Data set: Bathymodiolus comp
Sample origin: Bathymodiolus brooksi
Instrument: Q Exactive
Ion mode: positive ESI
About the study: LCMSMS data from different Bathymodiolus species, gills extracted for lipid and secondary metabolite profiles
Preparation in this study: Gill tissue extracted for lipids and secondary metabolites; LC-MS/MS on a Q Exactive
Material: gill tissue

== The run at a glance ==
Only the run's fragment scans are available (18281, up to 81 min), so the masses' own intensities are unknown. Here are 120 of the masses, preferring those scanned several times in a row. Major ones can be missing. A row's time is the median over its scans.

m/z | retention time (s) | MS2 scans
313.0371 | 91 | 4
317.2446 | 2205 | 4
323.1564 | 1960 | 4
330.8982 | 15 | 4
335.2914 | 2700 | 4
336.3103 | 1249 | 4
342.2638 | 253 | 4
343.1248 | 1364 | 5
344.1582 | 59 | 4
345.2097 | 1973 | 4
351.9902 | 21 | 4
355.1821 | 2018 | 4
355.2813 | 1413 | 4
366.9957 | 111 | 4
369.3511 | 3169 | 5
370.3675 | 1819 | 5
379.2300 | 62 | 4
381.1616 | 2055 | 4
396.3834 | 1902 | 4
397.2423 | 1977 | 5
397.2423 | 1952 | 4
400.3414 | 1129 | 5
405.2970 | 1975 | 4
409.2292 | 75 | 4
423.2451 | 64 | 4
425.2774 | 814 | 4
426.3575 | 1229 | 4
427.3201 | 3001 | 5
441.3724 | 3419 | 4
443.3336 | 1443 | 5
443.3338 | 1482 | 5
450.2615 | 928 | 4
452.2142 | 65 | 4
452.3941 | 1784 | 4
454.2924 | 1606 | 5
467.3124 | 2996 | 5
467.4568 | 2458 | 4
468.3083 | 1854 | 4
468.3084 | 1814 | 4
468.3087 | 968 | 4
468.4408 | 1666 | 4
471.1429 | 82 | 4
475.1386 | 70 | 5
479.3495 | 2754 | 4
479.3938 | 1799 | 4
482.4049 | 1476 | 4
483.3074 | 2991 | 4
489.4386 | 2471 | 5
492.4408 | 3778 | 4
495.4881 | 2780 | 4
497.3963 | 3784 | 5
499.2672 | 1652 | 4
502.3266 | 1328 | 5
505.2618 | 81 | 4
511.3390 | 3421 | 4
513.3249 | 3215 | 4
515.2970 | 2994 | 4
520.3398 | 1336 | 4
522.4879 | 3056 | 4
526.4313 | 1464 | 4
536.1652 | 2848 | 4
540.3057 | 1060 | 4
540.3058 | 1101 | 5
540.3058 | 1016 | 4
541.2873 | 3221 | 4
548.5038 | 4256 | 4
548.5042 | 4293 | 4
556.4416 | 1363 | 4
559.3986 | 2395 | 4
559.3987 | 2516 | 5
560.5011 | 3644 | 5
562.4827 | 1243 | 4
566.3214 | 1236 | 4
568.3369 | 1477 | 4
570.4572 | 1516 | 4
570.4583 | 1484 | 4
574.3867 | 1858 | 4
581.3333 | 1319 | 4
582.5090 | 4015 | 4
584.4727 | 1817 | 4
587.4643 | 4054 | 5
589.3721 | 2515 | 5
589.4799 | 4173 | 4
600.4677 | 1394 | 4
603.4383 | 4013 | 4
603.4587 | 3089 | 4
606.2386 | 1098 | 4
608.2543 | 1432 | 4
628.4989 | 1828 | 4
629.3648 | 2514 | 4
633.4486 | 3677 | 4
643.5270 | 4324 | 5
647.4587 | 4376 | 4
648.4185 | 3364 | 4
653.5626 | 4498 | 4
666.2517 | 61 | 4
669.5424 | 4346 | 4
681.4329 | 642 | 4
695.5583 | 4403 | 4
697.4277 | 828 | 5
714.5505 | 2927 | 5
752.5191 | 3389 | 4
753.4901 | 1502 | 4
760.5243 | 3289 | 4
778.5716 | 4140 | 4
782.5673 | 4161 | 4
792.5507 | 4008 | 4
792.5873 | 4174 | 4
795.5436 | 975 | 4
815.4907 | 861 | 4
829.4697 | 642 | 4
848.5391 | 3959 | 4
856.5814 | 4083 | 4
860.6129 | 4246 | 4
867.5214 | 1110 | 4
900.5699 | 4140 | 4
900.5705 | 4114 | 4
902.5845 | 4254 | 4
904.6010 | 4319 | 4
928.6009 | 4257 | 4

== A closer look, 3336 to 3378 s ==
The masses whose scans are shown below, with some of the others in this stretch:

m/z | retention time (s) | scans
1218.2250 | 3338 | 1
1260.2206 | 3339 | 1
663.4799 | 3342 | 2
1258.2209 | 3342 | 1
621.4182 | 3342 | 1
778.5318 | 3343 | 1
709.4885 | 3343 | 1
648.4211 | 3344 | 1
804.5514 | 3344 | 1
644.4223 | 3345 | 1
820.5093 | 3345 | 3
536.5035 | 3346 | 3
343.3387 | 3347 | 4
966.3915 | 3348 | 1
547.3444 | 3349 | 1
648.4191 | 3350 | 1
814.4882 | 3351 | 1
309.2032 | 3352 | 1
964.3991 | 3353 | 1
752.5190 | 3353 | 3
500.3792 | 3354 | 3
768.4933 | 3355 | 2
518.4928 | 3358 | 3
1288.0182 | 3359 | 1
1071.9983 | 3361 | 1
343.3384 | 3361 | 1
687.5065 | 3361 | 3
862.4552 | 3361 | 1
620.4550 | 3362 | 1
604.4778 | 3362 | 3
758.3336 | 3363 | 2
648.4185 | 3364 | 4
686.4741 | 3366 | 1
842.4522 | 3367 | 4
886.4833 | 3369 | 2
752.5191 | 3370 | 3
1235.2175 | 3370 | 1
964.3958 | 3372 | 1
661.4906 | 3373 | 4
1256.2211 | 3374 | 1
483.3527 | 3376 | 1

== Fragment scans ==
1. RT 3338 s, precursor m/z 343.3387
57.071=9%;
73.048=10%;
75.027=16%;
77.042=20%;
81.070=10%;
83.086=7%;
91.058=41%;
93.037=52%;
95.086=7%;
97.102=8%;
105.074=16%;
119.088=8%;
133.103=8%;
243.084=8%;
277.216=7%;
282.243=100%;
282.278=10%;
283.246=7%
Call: By mass alone: 97.102 C7H13+, 95.086 C7H11+, 83.086 C6H11+, 81.070 C6H9+.

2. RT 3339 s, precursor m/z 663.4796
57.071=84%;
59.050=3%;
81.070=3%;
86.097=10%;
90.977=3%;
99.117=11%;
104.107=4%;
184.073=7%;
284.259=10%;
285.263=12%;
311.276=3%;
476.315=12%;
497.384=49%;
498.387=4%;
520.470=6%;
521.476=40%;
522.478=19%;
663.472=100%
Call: By mass alone: 99.117 C7H15+, 86.097 C5H12N+.

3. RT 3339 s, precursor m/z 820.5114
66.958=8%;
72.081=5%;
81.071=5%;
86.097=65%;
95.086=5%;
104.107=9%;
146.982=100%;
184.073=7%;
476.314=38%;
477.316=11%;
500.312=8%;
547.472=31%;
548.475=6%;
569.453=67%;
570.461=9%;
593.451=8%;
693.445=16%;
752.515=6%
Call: By mass alone: 104.107 C5H14NO+, 95.086 C7H11+, 86.097 C5H12N+, 81.071 C6H9+, 72.081 C4H10N+.

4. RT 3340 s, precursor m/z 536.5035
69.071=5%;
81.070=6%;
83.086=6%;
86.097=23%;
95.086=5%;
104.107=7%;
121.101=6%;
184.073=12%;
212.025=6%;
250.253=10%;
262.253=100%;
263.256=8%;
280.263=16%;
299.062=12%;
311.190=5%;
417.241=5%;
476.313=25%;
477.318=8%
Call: C34H66NO3+; most likely C34H65NO3 as [M+H]+. No structure assigned. (p = 0.98).
Peak assignments: 69.071 = C5H9+; 81.070 = C6H9+; 83.086 = C6H11+; 86.097 = C5H12N+; 95.086 = C7H11+; 104.107 = C5H14NO+; 121.101 = C9H13+; 262.253 = C18H32N+

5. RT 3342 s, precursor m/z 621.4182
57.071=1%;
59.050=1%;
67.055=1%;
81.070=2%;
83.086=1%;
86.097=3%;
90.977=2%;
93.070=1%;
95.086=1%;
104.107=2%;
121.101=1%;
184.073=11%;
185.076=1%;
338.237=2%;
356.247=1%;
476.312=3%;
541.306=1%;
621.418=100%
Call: By mass alone: 121.101 C9H13+, 104.107 C5H14NO+, 95.086 C7H11+, 93.070 C7H9+, 86.097 C5H12N+, 83.086 C6H11+, 81.070 C6H9+, 67.055 C5H7+, 59.050 C3H7O+. Possible markers: 104.107 (choline).

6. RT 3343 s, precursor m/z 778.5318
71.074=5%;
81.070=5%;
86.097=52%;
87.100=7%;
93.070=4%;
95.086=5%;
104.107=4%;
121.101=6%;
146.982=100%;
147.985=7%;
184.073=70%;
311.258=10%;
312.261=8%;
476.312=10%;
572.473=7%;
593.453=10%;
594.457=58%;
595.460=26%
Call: By mass alone: 121.101 C9H13+, 95.086 C7H11+, 86.097 C5H12N+.

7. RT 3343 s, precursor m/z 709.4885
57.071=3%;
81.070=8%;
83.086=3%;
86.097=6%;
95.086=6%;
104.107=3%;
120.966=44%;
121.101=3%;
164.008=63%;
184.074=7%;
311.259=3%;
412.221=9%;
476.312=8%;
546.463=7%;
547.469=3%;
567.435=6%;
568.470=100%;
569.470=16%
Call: Composition C37H71N2NaO7P+; not identified further.

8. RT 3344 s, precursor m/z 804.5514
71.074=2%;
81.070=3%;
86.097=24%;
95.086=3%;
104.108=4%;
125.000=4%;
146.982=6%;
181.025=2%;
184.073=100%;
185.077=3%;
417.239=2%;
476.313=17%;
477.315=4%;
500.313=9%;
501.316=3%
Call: C46H79NO8P+; most likely C46H78NO8P as [M+H]+. No structure assigned. (p = 0.95). Class: Glycerophospholipids.
Peak assignments: 86.097 = C5H12N+; 104.108 = C5H14NO+; 125.000 = C2H6O4P+; 184.073 = C5H15NO4P+

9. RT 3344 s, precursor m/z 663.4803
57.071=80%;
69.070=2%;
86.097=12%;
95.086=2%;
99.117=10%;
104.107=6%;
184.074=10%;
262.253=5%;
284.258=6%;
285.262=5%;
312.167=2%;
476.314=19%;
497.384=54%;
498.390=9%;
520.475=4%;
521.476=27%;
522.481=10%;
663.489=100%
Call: By mass alone: 104.107 C5H14NO+, 99.117 C7H15+, 86.097 C5H12N+.

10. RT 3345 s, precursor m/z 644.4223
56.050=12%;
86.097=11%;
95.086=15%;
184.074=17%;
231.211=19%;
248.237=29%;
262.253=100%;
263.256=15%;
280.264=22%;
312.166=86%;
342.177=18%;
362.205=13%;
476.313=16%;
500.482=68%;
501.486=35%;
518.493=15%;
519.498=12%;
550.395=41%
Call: By mass alone: 95.086 C7H11+, 86.097 C5H12N+.

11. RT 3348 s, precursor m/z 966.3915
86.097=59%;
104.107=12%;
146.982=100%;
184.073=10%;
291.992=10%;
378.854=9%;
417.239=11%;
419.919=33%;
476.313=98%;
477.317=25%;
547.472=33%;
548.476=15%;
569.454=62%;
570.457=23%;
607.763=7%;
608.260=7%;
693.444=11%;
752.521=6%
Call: By mass alone: 104.107 C5H14NO+, 86.097 C5H12N+.

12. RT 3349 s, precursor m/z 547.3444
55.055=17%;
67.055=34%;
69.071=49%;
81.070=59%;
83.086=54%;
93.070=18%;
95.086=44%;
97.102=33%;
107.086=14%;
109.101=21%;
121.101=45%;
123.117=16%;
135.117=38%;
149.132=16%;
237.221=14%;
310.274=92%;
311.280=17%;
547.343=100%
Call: By mass alone: 149.132 C11H17+, 135.117 C10H15+, 123.117 C9H15+, 121.101 C9H13+, 109.101 C8H13+, 107.086 C8H11+, 97.102 C7H13+, 95.086 C7H11+, 93.070 C7H9+, 83.086 C6H11+, 81.070 C6H9+, 69.071 C5H9+, 67.055 C5H7+.

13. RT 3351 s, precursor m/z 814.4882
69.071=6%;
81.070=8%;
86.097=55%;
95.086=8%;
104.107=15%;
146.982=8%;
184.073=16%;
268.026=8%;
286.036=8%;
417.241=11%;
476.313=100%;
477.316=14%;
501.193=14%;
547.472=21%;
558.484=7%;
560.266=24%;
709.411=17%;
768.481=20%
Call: By mass alone: 104.107 C5H14NO+, 95.086 C7H11+, 86.097 C5H12N+, 81.070 C6H9+, 69.071 C5H9+. Possible markers: 104.107 (choline).

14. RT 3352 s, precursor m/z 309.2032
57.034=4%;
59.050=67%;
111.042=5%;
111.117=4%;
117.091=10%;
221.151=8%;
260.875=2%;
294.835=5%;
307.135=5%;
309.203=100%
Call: Tentatively 2,2,4-Trimethyl-1,3-pentadienol diisobutyrate, CC(C)C(=O)OCC(C)(C)C(OC(=O)C(C)C)C(C)C or a related isomer (C16H30O4, [M+Na]+). (p = 0.61).
Peak assignments: 57.034 = C3H5O+; 59.050 = C3H7O+; 111.042 = C4H8NaO2+ (C12H22O2 lost); 111.117 = C8H15+ (C8H15NaO4 lost); 117.091 = C6H13O2+ (C10H17NaO2 lost); 309.203 = precursor
Structure candidates for C16H30O4 [M+Na]+, most likely first: 2,2,4-Trimethyl-1,3-pentadienol diisobutyrate, CC(C)C(=O)OCC(C)(C)C(OC(=O)C(C)C)C(C)C: 30%; none of these: 70%

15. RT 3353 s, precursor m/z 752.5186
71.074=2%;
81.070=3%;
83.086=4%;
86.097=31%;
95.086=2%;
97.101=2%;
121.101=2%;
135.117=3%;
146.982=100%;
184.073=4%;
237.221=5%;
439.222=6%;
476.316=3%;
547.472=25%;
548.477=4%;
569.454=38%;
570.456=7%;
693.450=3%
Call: Composition C40H76NNaO8P+; not identified further. (p = 0.93). Class: Glycerophospholipids.
Peak assignments: 86.097 = C5H12N+; 146.982 = C2H5NaO4P+; 237.221 = C16H29O+

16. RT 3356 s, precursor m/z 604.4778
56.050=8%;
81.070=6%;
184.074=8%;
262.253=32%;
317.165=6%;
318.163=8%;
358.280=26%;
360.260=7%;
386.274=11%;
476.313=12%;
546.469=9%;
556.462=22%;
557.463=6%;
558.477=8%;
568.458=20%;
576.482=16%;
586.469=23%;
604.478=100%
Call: Precursor loses H2O to 586.469, 2 H2O to 568.458. By mass alone: 81.070 C6H9+.

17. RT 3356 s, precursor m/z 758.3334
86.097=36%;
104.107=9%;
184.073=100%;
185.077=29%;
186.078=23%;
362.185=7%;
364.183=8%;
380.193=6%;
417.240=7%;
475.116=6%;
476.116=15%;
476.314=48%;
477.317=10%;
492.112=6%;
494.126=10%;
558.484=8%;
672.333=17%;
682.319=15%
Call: By mass alone: 104.107 C5H14NO+, 86.097 C5H12N+.

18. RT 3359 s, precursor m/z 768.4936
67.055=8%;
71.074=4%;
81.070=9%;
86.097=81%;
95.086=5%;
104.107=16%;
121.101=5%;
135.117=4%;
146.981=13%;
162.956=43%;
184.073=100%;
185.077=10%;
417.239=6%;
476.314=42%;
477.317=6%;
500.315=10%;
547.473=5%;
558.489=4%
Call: Tentatively the lipid PC 32:2 (C40H76NO8P, [M+K]+). (p = 0.54).
Peak assignments: 67.055 = C5H7+; 81.070 = C6H9+; 86.097 = C5H12N+; 95.086 = C7H11+; 104.107 = C5H14NO+; 121.101 = C9H13+; 135.117 = C10H15+; 162.956 = C2H5KO4P+; 547.473 = C35H63O4+; 558.489 = C36H64NO3+

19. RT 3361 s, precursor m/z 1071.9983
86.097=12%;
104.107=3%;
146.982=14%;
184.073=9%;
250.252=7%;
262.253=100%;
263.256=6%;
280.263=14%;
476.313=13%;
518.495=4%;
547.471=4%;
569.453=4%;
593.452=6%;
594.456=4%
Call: Tentatively the lipid Cer 34:2;O2 (C34H65NO3, [2M+H]+). Another ion of the same compound would help confirm this. (p = 0.53).
Peak assignments: 86.097 = C5H12N+; 262.253 = C18H32N+; 280.263 = C18H34NO+; 476.313 = C28H44O6+•

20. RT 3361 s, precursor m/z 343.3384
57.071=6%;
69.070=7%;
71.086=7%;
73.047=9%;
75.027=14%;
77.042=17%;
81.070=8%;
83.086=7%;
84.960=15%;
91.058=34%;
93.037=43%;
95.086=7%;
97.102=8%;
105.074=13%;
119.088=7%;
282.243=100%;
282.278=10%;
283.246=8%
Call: By mass alone: 97.102 C7H13+, 95.086 C7H11+, 83.086 C6H11+, 81.070 C6H9+, 71.086 C5H11+, 69.070 C5H9+.

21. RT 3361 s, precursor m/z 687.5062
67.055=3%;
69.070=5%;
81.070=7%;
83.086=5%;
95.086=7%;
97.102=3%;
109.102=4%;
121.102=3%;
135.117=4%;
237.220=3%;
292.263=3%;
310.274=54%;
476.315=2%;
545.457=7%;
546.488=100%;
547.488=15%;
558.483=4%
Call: Tentative composition C37H72N2O7P+. (p = 0.69).
Peak assignments: 69.070 = C5H9+; 81.070 = C6H9+; 83.086 = C6H11+; 95.086 = C7H11+; 109.102 = C8H13+; 545.457 = C35H61O4+; 546.488 = C35H64NO3+ (C2H8NO4P lost)

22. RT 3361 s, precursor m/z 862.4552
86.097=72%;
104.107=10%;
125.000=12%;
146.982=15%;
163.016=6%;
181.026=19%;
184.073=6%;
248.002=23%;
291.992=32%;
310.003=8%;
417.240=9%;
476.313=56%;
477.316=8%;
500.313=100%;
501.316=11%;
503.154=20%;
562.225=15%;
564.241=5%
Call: By mass alone: 104.107 C5H14NO+, 86.097 C5H12N+.

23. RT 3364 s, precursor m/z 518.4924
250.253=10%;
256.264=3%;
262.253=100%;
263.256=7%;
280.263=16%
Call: C34H64NO2+; most likely C34H65NO3 as [M+H-H2O]+. No structure assigned. (p = 0.98). Class: Sphingolipids.
Peak assignments: 250.253 = C17H32N+; 262.253 = C18H32N+

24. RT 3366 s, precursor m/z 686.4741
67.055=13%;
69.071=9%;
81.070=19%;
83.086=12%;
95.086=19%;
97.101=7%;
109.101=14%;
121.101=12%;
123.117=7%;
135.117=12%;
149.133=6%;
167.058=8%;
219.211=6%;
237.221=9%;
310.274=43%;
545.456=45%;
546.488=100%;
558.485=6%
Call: Tentative composition C37H69NO8P+. (p = 0.88). Class: Glycerophospholipids.
Peak assignments: 67.055 = C5H7+; 69.071 = C5H9+; 81.070 = C6H9+; 83.086 = C6H11+; 95.086 = C7H11+; 97.101 = C7H13+; 109.101 = C8H13+; 121.101 = C9H13+; 123.117 = C9H15+; 135.117 = C10H15+; 149.133 = C11H17+; 219.211 = C16H27+; 237.221 = C16H29O+; 545.456 = C35H61O4+ (C2H8NO4P lost); 546.488 = C35H64NO3+ (C2H5O5P lost)

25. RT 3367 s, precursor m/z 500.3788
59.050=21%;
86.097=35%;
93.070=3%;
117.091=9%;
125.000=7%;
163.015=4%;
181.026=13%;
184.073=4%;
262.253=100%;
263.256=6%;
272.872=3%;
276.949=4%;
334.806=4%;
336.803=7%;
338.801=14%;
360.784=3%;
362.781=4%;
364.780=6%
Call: Tentative composition C24H54NO9+. (p = 0.79).
Peak assignments: 59.050 = C3H7O+; 117.091 = C6H13O2+; 262.253 = C18H32N+

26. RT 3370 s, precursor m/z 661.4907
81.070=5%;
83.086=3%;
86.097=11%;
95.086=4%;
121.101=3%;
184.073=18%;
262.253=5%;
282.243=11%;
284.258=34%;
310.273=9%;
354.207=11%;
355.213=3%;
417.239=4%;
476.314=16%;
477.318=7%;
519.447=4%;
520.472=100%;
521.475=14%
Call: Tentative composition C35H70N2O7P+. (p = 0.84).
Peak assignments: 81.070 = C6H9+; 86.097 = C5H12N+; 184.073 = C5H15NO4P+; 262.253 = C18H32N+; 282.243 = C17H32NO2+; 354.207 = C22H28NO3+; 476.314 = C24H47NO6P+ (C11H23NO lost); 520.472 = C33H62NO3+ (C2H8NO4P lost)

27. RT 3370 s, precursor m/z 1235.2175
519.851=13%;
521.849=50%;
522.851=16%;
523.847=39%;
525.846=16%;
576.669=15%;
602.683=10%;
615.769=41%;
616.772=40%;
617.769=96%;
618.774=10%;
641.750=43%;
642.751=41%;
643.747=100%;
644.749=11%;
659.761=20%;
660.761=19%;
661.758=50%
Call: Not annotated.

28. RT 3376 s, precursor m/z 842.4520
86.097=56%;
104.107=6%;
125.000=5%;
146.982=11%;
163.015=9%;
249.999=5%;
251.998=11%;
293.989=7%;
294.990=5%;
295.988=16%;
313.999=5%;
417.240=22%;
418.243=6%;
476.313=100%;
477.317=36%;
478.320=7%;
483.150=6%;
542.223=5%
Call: By mass alone: 104.107 C5H14NO+, 86.097 C5H12N+.

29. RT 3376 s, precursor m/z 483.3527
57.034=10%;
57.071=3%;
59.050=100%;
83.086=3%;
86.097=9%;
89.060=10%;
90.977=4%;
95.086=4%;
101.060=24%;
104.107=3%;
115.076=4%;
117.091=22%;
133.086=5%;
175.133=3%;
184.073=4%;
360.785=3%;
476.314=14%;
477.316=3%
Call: [M+H]+ of C24H50O9; probably PPG (8), CC(O)COC(C)COC(C)COC(C)COC(C)COC(C)COC(C)COC(C)CO or a near isomer. (p = 0.85). Class: Organooxygen compounds.
Peak assignments: 57.034 = C3H5O+; 59.050 = C3H7O+; 89.060 = C4H9O2+; 95.086 = C7H11+; 101.060 = C5H9O2+; 115.076 = C6H11O2+; 117.091 = C6H13O2+; 133.086 = C6H13O3+
Structure candidates for C24H50O9 [M+H]+, most likely first: PPG (8), CC(O)COC(C)COC(C)COC(C)COC(C)COC(C)COC(C)COC(C)CO: 13%; CC(O)COC(C)COC(C)COC(C)COCC(C)OCC(C)OCC(C)OCC(C)O: 8%; none of these: 79%

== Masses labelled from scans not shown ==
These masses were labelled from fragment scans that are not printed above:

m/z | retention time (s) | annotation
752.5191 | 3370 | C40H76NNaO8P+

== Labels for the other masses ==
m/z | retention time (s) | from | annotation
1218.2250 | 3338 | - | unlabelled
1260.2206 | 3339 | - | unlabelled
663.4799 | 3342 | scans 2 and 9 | unlabelled
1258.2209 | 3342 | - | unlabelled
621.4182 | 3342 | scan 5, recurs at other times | unlabelled (perhaps background, or a peak's tail)
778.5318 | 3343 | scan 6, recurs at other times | unlabelled (perhaps background, or a peak's tail)
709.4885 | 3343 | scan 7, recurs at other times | probably C37H71N2NaO7P+ (perhaps background, or a peak's tail)
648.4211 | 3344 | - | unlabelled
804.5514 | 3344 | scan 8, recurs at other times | probably C46H78NO8P [M+H]+ (perhaps background, or a peak's tail)
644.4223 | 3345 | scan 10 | unlabelled
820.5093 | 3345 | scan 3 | unlabelled
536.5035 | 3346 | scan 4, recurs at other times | probably C34H65NO3 [M+H]+ (perhaps background, or a peak's tail)
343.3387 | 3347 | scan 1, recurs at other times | unlabelled (perhaps background, or a peak's tail)
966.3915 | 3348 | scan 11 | unlabelled
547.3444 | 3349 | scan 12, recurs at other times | unlabelled (perhaps background, or a peak's tail)
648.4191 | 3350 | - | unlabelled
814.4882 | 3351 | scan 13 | unlabelled
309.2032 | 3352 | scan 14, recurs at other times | tentatively 2,2,4-Trimethyl-1,3-pentadienol diisobutyrate or an isomer, C16H30O4 [M+Na]+, usually a lab contaminant (perhaps background, or a peak's tail)
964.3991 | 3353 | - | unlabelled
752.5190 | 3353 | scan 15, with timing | probably [M+Na]+ of the molecule that gives 768.4933 (tentatively PC 32:2)
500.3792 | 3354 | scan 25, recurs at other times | tentatively C24H54NO9+ (perhaps background, or a peak's tail)
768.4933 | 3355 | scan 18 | tentatively PC 32:2, C40H76NO8P [M+K]+
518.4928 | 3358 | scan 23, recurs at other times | probably C34H65NO3 [M+H-H2O]+ (perhaps background, or a peak's tail)
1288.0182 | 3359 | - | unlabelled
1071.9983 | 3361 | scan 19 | tentatively Cer 34:2;O2, C34H65NO3 [2M+H]+
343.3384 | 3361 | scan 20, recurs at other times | unlabelled (perhaps background, or a peak's tail)
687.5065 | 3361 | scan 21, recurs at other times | tentatively C37H72N2O7P+ (perhaps background, or a peak's tail)
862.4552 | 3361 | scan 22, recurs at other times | unlabelled (perhaps background, or a peak's tail)
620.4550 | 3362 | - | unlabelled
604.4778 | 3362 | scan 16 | unlabelled
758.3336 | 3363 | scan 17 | unlabelled
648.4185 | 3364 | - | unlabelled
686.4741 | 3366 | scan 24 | tentatively C37H69NO8P+
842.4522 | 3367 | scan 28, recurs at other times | unlabelled (perhaps background, or a peak's tail)
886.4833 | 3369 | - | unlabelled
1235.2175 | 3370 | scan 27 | unlabelled
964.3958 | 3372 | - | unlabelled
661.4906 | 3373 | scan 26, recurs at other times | tentatively C35H70N2O7P+ (perhaps background, or a peak's tail)
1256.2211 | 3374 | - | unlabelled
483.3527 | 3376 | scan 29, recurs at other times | likely PPG (8) or an isomer, C24H50O9 [M+H]+, usually a lab contaminant (perhaps background, or a peak's tail)

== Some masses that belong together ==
- At 3355 s, 2 masses probably come from one molecule, tentatively PC 32:2 (C40H76NO8P): 768.4933 [M+K]+ and 752.5190 [M+Na]+.